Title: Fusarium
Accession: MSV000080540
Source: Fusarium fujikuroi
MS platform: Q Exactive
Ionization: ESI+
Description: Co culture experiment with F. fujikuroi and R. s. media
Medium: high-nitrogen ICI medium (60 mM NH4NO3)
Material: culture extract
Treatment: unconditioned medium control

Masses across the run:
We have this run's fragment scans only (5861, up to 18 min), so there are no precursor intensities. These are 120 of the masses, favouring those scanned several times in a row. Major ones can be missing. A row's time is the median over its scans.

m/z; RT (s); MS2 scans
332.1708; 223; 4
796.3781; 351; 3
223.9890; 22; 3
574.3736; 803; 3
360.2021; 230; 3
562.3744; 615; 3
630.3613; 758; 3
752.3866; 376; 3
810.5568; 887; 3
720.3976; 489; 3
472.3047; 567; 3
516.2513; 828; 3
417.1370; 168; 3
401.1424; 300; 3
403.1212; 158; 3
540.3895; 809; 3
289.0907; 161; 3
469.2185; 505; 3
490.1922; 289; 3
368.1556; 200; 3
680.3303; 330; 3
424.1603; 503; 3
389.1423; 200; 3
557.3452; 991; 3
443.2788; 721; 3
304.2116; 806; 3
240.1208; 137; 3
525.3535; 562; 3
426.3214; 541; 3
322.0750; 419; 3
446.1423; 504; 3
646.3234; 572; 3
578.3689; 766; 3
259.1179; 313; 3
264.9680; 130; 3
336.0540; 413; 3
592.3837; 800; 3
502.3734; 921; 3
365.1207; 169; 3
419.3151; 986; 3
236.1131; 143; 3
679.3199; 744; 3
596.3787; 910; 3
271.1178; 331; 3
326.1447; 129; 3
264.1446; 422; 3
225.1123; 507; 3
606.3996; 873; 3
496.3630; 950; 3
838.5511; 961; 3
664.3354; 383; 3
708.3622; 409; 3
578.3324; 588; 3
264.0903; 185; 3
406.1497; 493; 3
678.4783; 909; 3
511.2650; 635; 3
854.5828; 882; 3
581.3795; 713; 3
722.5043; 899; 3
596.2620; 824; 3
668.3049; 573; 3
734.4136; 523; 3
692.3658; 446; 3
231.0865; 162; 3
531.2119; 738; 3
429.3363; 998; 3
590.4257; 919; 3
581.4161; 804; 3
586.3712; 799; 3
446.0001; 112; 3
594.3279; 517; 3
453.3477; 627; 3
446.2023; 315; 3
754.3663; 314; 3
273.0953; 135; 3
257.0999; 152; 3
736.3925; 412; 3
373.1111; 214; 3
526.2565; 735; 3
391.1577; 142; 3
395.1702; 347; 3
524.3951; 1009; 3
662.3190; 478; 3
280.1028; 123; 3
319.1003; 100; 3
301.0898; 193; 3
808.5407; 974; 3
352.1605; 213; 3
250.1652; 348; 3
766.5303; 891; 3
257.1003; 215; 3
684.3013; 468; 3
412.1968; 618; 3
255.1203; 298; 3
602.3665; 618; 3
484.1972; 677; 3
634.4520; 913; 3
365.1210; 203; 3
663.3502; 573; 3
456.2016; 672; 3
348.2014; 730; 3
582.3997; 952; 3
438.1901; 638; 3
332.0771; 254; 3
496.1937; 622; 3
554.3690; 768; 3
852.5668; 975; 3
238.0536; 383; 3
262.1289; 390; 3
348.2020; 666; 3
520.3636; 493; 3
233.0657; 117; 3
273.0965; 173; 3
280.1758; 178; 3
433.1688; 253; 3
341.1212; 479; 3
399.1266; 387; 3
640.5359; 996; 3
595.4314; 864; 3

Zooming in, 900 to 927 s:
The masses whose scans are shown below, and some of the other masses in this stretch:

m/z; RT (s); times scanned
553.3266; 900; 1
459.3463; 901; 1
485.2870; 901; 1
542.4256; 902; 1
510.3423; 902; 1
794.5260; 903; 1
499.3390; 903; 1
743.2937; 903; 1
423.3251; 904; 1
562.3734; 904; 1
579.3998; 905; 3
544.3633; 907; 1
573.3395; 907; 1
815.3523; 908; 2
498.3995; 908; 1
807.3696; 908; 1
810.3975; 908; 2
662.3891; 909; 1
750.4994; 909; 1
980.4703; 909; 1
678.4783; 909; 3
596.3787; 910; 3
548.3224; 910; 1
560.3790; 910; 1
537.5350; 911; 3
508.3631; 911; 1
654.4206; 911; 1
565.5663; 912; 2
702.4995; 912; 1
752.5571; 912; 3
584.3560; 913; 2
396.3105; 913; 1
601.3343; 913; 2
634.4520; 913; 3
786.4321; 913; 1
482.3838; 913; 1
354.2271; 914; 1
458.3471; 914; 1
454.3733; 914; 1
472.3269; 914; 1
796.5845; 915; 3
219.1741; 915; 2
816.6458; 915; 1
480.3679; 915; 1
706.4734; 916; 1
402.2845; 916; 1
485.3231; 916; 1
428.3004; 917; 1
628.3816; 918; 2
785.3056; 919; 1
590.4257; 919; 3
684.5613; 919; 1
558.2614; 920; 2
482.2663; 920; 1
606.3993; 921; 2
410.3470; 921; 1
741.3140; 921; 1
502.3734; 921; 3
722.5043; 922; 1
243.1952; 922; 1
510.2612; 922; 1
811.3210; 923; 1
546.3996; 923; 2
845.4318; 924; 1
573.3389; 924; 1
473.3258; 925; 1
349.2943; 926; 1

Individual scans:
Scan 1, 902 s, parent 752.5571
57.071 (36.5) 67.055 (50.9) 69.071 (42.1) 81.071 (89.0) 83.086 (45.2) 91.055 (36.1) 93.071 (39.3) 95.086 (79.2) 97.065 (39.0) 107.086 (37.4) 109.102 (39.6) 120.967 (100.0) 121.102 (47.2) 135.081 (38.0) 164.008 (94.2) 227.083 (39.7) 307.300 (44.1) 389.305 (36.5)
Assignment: Best ion formula, uncertain: C43H79NO7P+. This scan alone may not settle the call. Confidence 0.80.
Peak assignments: m/z 389.305 C25H41O3+; m/z 307.300 C21H39O+; m/z 227.083 C11H16O3P+; m/z 135.081 C9H11O+; m/z 121.102 C9H13+; m/z 109.102 C8H13+; m/z 107.086 C8H11+; m/z 97.065 C6H9O+; m/z 95.086 C7H11+; m/z 93.071 C7H9+; m/z 91.055 C7H7+; m/z 83.086 C6H11+; m/z 81.071 C6H9+; m/z 69.071 C5H9+; m/z 67.055 C5H7+; m/z 57.071 C4H9+

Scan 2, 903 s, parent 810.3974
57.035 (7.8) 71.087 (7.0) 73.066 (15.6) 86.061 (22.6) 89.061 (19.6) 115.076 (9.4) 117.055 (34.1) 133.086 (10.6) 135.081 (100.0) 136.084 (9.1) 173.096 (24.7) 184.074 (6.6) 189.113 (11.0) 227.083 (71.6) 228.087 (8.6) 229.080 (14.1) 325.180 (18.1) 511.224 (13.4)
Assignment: Small ions: 135.081 C9H11O+, 133.086 C6H13O3+, 117.055 C5H9O3+, 115.076 C6H11O2+, 89.061 C4H9O2+, 86.061 C4H8NO+, 73.066 C4H9O+, 71.087 C5H11+.

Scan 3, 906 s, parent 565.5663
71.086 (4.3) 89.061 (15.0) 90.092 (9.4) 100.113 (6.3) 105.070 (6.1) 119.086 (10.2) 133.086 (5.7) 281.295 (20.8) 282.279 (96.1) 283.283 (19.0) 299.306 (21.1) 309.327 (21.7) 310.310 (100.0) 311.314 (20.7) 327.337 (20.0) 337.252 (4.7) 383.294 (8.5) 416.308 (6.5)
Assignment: Likely N-[2-(hexadecanoylamino)ethyl]octadecanamide, CCCCCCCCCCCCCCCCCC(=O)NCCNC(=O)CCCCCCCCCCCCCCC or a close isomer (C36H72N2O2, [M+H]+). Confidence 0.71.
Peak assignments: m/z 327.337 C20H43N2O+; m/z 310.310 C20H40NO+; m/z 309.327 C20H41N2+; m/z 299.306 C18H39N2O+; m/z 282.279 C18H36NO+; m/z 281.295 C18H37N2+; m/z 119.086 C9H11+; m/z 105.070 C8H9+; m/z 100.113 C6H14N+; m/z 90.092 C4H12NO+; m/z 71.086 C5H11+

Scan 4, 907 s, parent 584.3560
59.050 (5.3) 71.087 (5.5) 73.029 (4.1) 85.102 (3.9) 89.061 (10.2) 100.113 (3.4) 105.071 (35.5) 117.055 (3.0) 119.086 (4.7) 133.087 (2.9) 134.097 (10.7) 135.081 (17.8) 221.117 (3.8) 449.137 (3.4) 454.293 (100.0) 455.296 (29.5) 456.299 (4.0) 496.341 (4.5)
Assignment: C32H51NNaO7+; most likely C32H51NO7 as [M+Na]+. No structure assigned. This ion alone may not settle the call. Confidence 0.79.
Peak assignments: m/z 496.341 C29H47NNaO4+ (loss of C3H4O3); m/z 454.293 C26H41NNaO4+; m/z 135.081 C9H11O+; m/z 134.097 C9H12N+; m/z 119.086 C9H11+; m/z 105.071 C8H9+; m/z 73.029 C3H5O2+; m/z 71.087 C5H11+; m/z 59.050 C3H7O+

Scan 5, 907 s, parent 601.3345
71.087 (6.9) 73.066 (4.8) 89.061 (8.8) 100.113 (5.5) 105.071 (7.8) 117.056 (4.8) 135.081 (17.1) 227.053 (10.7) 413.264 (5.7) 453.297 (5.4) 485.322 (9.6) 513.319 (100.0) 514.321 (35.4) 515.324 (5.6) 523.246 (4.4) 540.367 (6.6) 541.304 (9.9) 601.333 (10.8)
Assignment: Small ions: 135.081 C9H11O+, 105.071 C8H9+, 100.113 C6H14N+, 89.061 C4H9O2+.

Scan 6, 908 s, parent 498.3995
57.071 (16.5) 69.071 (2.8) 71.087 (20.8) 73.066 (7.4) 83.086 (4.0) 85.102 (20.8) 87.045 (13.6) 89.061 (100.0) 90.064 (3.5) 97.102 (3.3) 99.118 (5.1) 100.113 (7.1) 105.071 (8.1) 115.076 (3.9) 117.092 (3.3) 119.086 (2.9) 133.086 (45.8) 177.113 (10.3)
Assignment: [M+NH4]+ of C25H52O8; a weak lead is CCCCCCCCCCCOCCOCCOCCOCCOCCOCCOCCO or something close to it. Confidence 0.67.
Peak assignments: m/z 177.113 C8H17O4+; m/z 133.086 C6H13O3+; m/z 105.071 C8H9+; m/z 99.118 C7H15+; m/z 89.061 C4H9O2+; m/z 87.045 C4H7O2+; m/z 85.102 C6H13+; m/z 83.086 C6H11+; m/z 73.066 C4H9O+; m/z 71.087 C5H11+; m/z 57.071 C4H9+

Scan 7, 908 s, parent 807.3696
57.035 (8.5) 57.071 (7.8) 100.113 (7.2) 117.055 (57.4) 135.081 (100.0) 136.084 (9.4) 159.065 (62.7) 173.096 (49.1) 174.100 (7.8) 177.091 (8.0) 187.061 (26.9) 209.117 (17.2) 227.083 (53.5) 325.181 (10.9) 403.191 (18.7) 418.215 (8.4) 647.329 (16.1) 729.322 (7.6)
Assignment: Small ions: 135.081 C9H11O+, 117.055 C5H9O3+, 100.113 C6H14N+.

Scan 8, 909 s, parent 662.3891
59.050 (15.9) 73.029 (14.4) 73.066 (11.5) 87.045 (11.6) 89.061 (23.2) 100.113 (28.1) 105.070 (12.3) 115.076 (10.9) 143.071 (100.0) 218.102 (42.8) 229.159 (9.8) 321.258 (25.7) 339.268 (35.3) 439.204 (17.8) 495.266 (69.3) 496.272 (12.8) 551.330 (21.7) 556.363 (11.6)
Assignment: Small ions: 115.076 C6H11O2+, 105.070 C8H9+, 100.113 C6H14N+, 89.061 C4H9O2+, 87.045 C4H7O2+, 73.029 C3H5O2+.

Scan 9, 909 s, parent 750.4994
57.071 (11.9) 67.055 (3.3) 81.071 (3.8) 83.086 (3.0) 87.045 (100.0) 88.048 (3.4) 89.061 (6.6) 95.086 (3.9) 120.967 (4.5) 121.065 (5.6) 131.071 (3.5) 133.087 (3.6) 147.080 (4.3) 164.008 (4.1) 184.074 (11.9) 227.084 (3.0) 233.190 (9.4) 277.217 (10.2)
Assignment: [M+NH4]+ of C38H68O13; a weak lead is CCCCCCCCc1ccc(OCCOCCOCCOCCOCCOCCOCCOCCOCCOCCOCCOC(C)=O)cc1 or something close to it. Confidence 0.52.
Possible structures for C38H68O13 [M+NH4]+ (probability): CCCCCCCCc1ccc(OCCOCCOCCOCCOCCOCCOCCOCCOCCOCCOCCOC(C)=O)cc1, p=0.29; other, p=0.71
Peak assignments: m/z 277.217 C18H29O2+; m/z 233.190 C16H25O+; m/z 147.080 C10H11O+; m/z 121.065 C8H9O+; m/z 89.061 C4H9O2+; m/z 87.045 C4H7O2+; m/z 57.071 C4H9+

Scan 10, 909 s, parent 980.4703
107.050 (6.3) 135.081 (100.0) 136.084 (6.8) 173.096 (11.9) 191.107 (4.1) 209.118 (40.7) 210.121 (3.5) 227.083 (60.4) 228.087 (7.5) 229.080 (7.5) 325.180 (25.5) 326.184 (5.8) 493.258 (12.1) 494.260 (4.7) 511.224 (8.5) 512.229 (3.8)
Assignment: Small ions: 135.081 C9H11O+, 107.050 C7H7O+.

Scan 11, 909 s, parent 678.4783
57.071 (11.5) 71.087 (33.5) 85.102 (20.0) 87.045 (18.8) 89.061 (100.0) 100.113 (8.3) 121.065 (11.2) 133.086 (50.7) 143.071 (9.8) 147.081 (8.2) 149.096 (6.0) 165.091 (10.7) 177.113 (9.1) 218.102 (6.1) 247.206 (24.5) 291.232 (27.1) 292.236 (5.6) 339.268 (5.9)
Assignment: C35H68NO11+; most likely C35H64O11 as [M+NH4]+. No structure assigned. Confidence 0.97.
Possible structures for C35H64O11 [M+NH4]+ (probability): CCCCCCCCCc1ccc(OCCOCCOCCOCCOCCOCCOCCOCCOCCOCCO)cc1, p=0.29; CCCCCCC(C)(C)c1ccc(OCCOCCOCCOCCOCCOCCOCCOCCOCCOCCO)cc1, p=0.14; CC(C)C(C)CC(C)(C)c1ccc(OCCOCCOCCOCCOCCOCCOCCOCCOCCOCCO)cc1, p=0.06; CC(C)CCCCCCc1ccc(OCCOCCOCCOCCOCCOCCOCCOCCOCCOCCO)cc1, p=0.03; other, p=0.48
Peak assignments: m/z 339.268 C24H35O+; m/z 291.232 C19H31O2+; m/z 247.206 C17H27O+; m/z 218.102 C9H16NO5+; m/z 177.113 C8H17O4+; m/z 165.091 C10H13O2+; m/z 149.096 C10H13O+; m/z 147.081 C10H11O+; m/z 133.086 C6H13O3+; m/z 121.065 C8H9O+; m/z 89.061 C4H9O2+; m/z 87.045 C4H7O2+; m/z 85.102 C6H13+; m/z 71.087 C5H11+; m/z 57.071 C4H9+

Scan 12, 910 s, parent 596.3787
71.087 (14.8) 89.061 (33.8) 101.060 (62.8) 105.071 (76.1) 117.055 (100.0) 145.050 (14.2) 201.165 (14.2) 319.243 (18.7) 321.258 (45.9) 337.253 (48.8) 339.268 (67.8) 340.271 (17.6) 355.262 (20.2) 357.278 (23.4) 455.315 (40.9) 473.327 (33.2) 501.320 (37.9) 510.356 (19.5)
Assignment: Best ion formula, uncertain: C32H54NO9+. Confidence 0.53.
Peak assignments: m/z 510.356 C29H50O7+•; m/z 501.320 C30H45O6+; m/z 473.327 C29H45O5+; m/z 455.315 C29H43O4+; m/z 357.278 C24H37O2+; m/z 355.262 C24H35O2+; m/z 339.268 C24H35O+; m/z 321.258 C24H33+; m/z 319.243 C24H31+; m/z 201.165 C15H21+; m/z 145.050 C6H9O4+; m/z 117.055 C5H9O3+; m/z 105.071 C8H9+; m/z 101.060 C5H9O2+; m/z 71.087 C5H11+

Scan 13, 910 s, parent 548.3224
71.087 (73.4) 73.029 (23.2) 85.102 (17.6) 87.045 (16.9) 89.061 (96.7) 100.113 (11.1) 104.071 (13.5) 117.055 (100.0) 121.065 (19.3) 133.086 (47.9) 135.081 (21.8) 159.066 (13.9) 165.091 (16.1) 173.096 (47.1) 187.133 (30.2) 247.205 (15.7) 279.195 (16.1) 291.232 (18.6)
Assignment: Small ions: 135.081 C9H11O+, 133.086 C6H13O3+, 121.065 C8H9O+, 117.055 C5H9O3+, 104.071 C4H10NO2+, 100.113 C6H14N+, 89.061 C4H9O2+, 87.045 C4H7O2+, 85.102 C6H13+, 73.029 C3H5O2+.

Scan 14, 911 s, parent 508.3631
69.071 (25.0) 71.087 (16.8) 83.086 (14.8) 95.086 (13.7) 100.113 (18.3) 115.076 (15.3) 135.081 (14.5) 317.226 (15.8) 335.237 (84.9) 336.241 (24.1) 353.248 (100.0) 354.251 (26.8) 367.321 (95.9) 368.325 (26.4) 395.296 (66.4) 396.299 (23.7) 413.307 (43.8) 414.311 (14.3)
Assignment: C29H50NO6+; most likely C29H46O6 as [M+NH4]+. No structure assigned. Confidence 0.70.
Peak assignments: m/z 413.307 C27H41O3+; m/z 395.296 C27H39O2+; m/z 367.321 C23H43O3+; m/z 135.081 C9H11O+; m/z 115.076 C6H11O2+; m/z 95.086 C7H11+; m/z 83.086 C6H11+; m/z 71.087 C5H11+; m/z 69.071 C5H9+

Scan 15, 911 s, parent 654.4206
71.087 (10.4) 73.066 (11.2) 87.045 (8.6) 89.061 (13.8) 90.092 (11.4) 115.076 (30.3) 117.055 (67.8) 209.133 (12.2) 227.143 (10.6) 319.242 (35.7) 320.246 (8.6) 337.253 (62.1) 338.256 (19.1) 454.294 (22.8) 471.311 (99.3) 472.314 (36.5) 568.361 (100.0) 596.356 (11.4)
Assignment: Small ions: 117.055 C5H9O3+, 115.076 C6H11O2+, 90.092 C4H12NO+, 89.061 C4H9O2+, 87.045 C4H7O2+, 71.087 C5H11+.

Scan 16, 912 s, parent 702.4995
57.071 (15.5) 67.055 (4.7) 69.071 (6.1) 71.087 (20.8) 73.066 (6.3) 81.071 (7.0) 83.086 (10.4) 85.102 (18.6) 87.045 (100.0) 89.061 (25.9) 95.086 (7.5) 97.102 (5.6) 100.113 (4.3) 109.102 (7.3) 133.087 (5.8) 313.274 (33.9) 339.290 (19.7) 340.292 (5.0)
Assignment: Candidate ion formulas, none certain: C34H72NO13+ 0.30. Small ions: 133.087 C6H13O3+, 109.102 C8H13+, 97.102 C7H13+, 95.086 C7H11+, 89.061 C4H9O2+, 87.045 C4H7O2+, 85.102 C6H13+, 83.086 C6H11+, 81.071 C6H9+, 73.066 C4H9O+.

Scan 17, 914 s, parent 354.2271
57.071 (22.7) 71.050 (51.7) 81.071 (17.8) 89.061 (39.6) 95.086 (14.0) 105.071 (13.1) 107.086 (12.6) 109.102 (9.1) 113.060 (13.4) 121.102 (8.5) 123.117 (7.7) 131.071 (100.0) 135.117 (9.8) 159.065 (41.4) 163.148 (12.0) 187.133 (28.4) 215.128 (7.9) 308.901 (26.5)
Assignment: Best ion formula, uncertain: C19H32NO5+. Confidence 0.81.
Peak assignments: m/z 215.128 C11H19O4+; m/z 187.133 C10H19O3+; m/z 163.148 C12H19+; m/z 159.065 C7H11O4+; m/z 135.117 C10H15+; m/z 131.071 C6H11O3+; m/z 123.117 C9H15+; m/z 121.102 C9H13+; m/z 113.060 C6H9O2+; m/z 109.102 C8H13+; m/z 107.086 C8H11+; m/z 105.071 C8H9+; m/z 95.086 C7H11+; m/z 81.071 C6H9+; m/z 71.050 C4H7O+; m/z 57.071 C4H9+

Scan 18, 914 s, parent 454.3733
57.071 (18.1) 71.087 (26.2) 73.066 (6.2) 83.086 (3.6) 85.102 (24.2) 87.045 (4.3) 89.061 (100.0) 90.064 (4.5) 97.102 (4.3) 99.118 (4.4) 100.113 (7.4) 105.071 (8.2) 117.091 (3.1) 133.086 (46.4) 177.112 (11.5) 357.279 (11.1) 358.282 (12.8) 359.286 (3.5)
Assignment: [M+NH4]+ of C23H48O7; a weak lead is CCCCCCCCCCCOCCOCCOCCOCCOCCOCCO or something close to it. Confidence 0.64.
Peak assignments: m/z 177.112 C8H17O4+; m/z 133.086 C6H13O3+; m/z 105.071 C8H9+; m/z 99.118 C7H15+; m/z 97.102 C7H13+; m/z 89.061 C4H9O2+; m/z 87.045 C4H7O2+; m/z 85.102 C6H13+; m/z 73.066 C4H9O+; m/z 71.087 C5H11+; m/z 57.071 C4H9+

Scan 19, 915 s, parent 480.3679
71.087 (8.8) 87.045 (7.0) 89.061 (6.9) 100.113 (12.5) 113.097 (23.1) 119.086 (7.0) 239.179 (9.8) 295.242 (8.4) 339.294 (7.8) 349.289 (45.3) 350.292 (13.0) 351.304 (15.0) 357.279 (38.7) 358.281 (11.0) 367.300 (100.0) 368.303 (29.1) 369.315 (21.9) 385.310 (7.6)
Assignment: C28H50NO5+; most likely C28H46O5 as [M+NH4]+. No structure assigned. Confidence 0.88.
Peak assignments: m/z 385.310 C26H41O2+; m/z 369.315 C26H41O+; m/z 367.300 C26H39O+; m/z 351.304 C26H39+; m/z 349.289 C26H37+; m/z 239.179 C18H23+; m/z 119.086 C9H11+; m/z 113.097 C7H13O+; m/z 87.045 C4H7O2+; m/z 71.087 C5H11+

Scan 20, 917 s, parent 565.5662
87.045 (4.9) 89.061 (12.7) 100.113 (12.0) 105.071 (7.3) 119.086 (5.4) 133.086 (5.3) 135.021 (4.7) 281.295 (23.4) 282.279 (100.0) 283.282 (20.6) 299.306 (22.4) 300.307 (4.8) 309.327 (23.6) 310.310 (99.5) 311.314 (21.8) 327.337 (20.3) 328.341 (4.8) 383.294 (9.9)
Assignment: Likely N-[2-(hexadecanoylamino)ethyl]octadecanamide, CCCCCCCCCCCCCCCCCC(=O)NCCNC(=O)CCCCCCCCCCCCCCC or a close isomer (C36H72N2O2, [M+H]+). Confidence 0.71.
Peak assignments: m/z 327.337 C20H43N2O+; m/z 310.310 C20H40NO+; m/z 309.327 C20H41N2+; m/z 299.306 C18H39N2O+; m/z 282.279 C18H36NO+; m/z 281.295 C18H37N2+; m/z 119.086 C9H11+; m/z 105.071 C8H9+; m/z 100.113 C6H14N+; m/z 87.045 C4H7O2+

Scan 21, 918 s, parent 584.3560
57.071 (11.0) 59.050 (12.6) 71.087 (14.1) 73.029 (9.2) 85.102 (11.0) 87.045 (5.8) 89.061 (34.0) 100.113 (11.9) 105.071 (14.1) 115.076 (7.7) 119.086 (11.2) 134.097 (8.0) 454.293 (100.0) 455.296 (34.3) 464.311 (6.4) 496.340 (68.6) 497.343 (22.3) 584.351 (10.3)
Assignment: Best ion formula, uncertain: C32H51NNaO7+. This ion alone may not settle the call. Confidence 0.77.
Peak assignments: m/z 584.351 precursor; m/z 496.340 C29H47NNaO4+ (loss of C3H4O3); m/z 454.293 C26H41NNaO4+; m/z 134.097 C9H12N+; m/z 119.086 C9H11+; m/z 115.076 C6H11O2+; m/z 105.071 C8H9+; m/z 100.113 C6H14N+; m/z 87.045 C4H7O2+; m/z 85.102 C6H13+; m/z 73.029 C3H5O2+; m/z 71.087 C5H11+; m/z 59.050 C3H7O+

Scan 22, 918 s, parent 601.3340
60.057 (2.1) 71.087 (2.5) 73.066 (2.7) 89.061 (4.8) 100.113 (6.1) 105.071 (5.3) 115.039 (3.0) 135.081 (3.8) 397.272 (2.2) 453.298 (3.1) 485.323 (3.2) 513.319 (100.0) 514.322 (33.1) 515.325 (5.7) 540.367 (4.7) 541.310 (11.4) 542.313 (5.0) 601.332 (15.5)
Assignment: Small ions: 105.071 C8H9+, 100.113 C6H14N+.

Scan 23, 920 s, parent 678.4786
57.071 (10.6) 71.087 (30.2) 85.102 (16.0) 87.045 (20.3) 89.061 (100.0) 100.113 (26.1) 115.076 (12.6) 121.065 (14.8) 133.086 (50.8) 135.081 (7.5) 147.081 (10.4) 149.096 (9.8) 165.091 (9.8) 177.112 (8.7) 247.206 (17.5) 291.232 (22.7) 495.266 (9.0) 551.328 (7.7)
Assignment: Ion formula C35H68NO11+; adduct and structure open. Confidence 0.99.
Peak assignments: m/z 291.232 C19H31O2+; m/z 247.206 C17H27O+; m/z 177.112 C8H17O4+; m/z 165.091 C10H13O2+; m/z 149.096 C10H13O+; m/z 147.081 C10H11O+; m/z 135.081 C9H11O+; m/z 133.086 C6H13O3+; m/z 121.065 C8H9O+; m/z 115.076 C6H11O2+; m/z 89.061 C4H9O2+; m/z 87.045 C4H7O2+; m/z 85.102 C6H13+; m/z 71.087 C5H11+; m/z 57.071 C4H9+

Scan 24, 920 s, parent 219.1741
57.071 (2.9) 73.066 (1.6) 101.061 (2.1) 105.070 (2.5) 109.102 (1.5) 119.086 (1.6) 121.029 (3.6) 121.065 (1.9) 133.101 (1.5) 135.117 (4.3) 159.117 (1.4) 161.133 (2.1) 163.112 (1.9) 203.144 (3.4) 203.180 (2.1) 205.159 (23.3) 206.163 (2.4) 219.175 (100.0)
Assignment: Ion formula C15H23O+; adduct and structure open. Confidence 1.00.
Possible structures for C15H24O2 [M+H-H2O]+ (probability): 2,6-di-tert-butyl-4-methoxyphenol, COc1cc(C(C)(C)C)c(O)c(C(C)(C)C)c1, p=0.12; 3,5-Di-tert-butyl-4-hydroxybenzyl alcohol, CC(C)(C)c1cc(CO)cc(C(C)(C)C)c1O, p=0.10; other, p=0.78
Peak assignments: m/z 219.175 precursor; m/z 205.159 C14H21O+ (loss of CH2); m/z 203.144 C14H19O+ (loss of CH4); m/z 163.112 C11H15O+ (loss of C4H8); m/z 161.133 C12H17+ (loss of C3H6O); m/z 159.117 C12H15+ (loss of C3H8O); m/z 135.117 C10H15+ (loss of C5H8O); m/z 133.101 C10H13+ (loss of C5H10O); m/z 121.065 C8H9O+ (loss of C7H14); m/z 119.086 C9H11+; m/z 109.102 C8H13+; m/z 105.070 C8H9+; m/z 73.066 C4H9O+

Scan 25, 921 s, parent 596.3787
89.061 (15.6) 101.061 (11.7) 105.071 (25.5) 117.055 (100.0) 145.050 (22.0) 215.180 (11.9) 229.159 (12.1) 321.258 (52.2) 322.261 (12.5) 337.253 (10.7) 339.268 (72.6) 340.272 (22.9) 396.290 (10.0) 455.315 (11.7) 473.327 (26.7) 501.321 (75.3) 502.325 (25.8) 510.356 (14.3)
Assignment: Best ion formula, uncertain: C32H54NO9+. Confidence 0.53.
Peak assignments: m/z 510.356 C29H50O7+•; m/z 501.321 C30H45O6+; m/z 473.327 C29H45O5+; m/z 455.315 C29H43O4+; m/z 339.268 C24H35O+; m/z 321.258 C24H33+; m/z 229.159 C16H21O+; m/z 215.180 C16H23+; m/z 145.050 C6H9O4+; m/z 117.055 C5H9O3+; m/z 105.071 C8H9+; m/z 101.061 C5H9O2+

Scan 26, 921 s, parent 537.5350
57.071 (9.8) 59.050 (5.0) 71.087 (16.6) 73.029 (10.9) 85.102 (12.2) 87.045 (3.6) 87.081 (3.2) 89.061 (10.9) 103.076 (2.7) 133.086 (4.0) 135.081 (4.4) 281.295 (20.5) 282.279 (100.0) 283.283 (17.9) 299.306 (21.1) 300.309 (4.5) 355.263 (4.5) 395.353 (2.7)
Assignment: [M+H]+ of C34H68N2O2; a weak lead is N-[2-(hexadecanoylamino)ethyl]hexadecanamide, CCCCCCCCCCCCCCCC(=O)NCCNC(=O)CCCCCCCCCCCCCCC or something close to it. Confidence 0.63.
Peak assignments: m/z 299.306 C18H39N2O+; m/z 282.279 C18H36NO+; m/z 281.295 C18H37N2+; m/z 135.081 C9H11O+; m/z 85.102 C6H13+; m/z 73.029 C3H5O2+; m/z 71.087 C5H11+; m/z 59.050 C3H7O+

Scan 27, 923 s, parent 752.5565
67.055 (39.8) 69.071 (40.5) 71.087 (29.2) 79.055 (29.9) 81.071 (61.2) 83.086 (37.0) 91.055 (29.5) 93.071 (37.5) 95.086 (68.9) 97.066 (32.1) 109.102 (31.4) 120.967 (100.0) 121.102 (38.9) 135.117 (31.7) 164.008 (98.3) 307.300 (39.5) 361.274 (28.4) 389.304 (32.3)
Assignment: Best ion formula, uncertain: C43H79NO7P+. This scan alone may not settle the call. Confidence 0.82.
Peak assignments: m/z 389.304 C25H41O3+; m/z 361.274 C23H37O3+; m/z 307.300 C21H39O+; m/z 135.117 C10H15+; m/z 121.102 C9H13+; m/z 109.102 C8H13+; m/z 97.066 C6H9O+; m/z 95.086 C7H11+; m/z 93.071 C7H9+; m/z 91.055 C7H7+; m/z 83.086 C6H11+; m/z 81.071 C6H9+; m/z 79.055 C6H7+; m/z 71.087 C5H11+; m/z 69.071 C5H9+; m/z 67.055 C5H7+

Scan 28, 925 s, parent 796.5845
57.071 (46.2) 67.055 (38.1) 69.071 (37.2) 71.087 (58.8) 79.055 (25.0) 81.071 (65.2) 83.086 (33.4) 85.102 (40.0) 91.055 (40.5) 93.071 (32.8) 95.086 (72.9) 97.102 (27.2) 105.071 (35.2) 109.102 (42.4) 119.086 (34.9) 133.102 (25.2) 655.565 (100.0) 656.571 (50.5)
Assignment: PE 40:4, C45H82NO8P, [M+H]+; phosphatidylethanolamine by its class-specific fragments.
Peak assignments: m/z 655.565 C43H75O4+; m/z 133.102 C10H13+; m/z 119.086 C9H11+; m/z 109.102 C8H13+; m/z 105.071 C8H9+; m/z 97.102 C7H13+; m/z 95.086 C7H11+; m/z 93.071 C7H9+; m/z 91.055 C7H7+; m/z 85.102 C6H13+; m/z 83.086 C6H11+; m/z 81.071 C6H9+; m/z 79.055 C6H7+; m/z 71.087 C5H11+; m/z 69.071 C5H9+; m/z 67.055 C5H7+

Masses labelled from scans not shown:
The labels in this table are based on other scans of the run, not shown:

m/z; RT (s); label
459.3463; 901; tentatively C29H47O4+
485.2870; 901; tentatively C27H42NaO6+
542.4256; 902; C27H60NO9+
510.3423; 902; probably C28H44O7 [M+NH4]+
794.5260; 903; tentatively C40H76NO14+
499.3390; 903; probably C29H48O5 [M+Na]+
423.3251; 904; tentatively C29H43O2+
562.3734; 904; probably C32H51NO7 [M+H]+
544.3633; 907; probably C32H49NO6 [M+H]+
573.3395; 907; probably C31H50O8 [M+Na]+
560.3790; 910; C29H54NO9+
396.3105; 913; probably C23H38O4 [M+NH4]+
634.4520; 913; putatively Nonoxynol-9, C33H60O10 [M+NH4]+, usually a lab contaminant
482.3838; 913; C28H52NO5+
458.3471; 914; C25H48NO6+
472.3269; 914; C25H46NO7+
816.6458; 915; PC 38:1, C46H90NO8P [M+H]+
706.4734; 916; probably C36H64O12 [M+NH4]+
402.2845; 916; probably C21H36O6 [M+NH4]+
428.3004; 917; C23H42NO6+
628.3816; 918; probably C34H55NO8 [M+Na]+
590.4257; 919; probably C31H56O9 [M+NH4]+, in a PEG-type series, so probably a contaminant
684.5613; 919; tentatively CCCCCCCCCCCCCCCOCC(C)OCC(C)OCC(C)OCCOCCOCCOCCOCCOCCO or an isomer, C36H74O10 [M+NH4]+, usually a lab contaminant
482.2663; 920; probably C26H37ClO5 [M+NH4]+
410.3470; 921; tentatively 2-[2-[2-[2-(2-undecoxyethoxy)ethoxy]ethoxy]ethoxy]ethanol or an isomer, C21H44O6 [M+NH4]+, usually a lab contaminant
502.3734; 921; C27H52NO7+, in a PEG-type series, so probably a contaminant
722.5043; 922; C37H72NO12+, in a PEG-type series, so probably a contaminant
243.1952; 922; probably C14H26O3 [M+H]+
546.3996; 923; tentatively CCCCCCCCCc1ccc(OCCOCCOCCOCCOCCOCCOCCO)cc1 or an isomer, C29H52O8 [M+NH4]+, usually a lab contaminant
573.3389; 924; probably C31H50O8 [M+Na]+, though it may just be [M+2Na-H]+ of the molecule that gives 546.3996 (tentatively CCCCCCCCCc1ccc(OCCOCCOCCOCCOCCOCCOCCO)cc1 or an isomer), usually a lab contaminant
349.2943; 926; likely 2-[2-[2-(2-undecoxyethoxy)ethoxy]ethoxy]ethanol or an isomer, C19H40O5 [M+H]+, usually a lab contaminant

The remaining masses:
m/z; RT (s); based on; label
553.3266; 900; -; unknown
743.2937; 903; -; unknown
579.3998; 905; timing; probably [M+NH4]+ of the molecule that gives 562.3734 (C32H51NO7)
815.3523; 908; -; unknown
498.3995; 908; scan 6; tentatively CCCCCCCCCCCOCCOCCOCCOCCOCCOCCOCCO or an isomer, C25H52O8 [M+NH4]+, usually a lab contaminant
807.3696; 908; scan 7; unknown
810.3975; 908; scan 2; unknown
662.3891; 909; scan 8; unknown
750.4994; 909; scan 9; tentatively CCCCCCCCc1ccc(OCCOCCOCCOCCOCCOCCOCCOCCOCCOCCOCCOC(C)=O)cc1 or an isomer, C38H68O13 [M+NH4]+, usually a lab contaminant
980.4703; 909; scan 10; unknown
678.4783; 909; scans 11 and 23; probably C35H64O11 [M+NH4]+, in a PEG-type series, so probably a contaminant
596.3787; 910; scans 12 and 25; tentatively C32H54NO9+
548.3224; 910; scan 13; unknown
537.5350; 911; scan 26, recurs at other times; tentatively N-[2-(hexadecanoylamino)ethyl]hexadecanamide or an isomer, C34H68N2O2 [M+H]+, usually a lab contaminant (perhaps background, or a peak's tail)
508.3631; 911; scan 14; probably C29H46O6 [M+NH4]+
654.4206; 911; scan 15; unknown
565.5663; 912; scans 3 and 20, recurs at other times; likely N-[2-(hexadecanoylamino)ethyl]octadecanamide or an isomer, C36H72N2O2 [M+H]+, usually a lab contaminant (perhaps background, or a peak's tail)
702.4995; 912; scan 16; unknown
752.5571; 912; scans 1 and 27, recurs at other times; tentatively C43H79NO7P+ (perhaps background, or a peak's tail)
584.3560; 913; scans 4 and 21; probably C32H51NO7 [M+Na]+
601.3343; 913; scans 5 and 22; unknown
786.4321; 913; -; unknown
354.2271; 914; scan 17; tentatively C19H32NO5+
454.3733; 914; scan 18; tentatively CCCCCCCCCCCOCCOCCOCCOCCOCCOCCO or an isomer, C23H48O7 [M+NH4]+, usually a lab contaminant
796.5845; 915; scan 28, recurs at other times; PE 40:4, C45H82NO8P [M+H]+ (perhaps background, or a peak's tail)
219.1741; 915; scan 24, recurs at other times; C15H23O+ (perhaps background, or a peak's tail)
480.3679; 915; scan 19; probably C28H46O5 [M+NH4]+
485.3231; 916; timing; probably [M+Na]+ of the molecule that gives 480.3679 (C28H46O5)
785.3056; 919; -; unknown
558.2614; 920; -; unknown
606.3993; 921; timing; probably [M+H]+ of the molecule that gives 628.3816 (C34H55NO8)
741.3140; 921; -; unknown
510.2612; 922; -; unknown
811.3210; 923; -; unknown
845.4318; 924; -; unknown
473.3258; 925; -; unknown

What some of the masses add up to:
- At 904 s, 2 masses probably come from one molecule, C32H51NO7: 562.3734 [M+H]+ and 579.3998 [M+NH4]+.
- At 915 s, 2 masses probably come from one molecule, C28H46O5: 480.3679 [M+NH4]+ and 485.3231 [M+Na]+.
- At 918 s, 2 masses probably come from one molecule, C34H55NO8: 628.3816 [M+Na]+ and 606.3993 [M+H]+.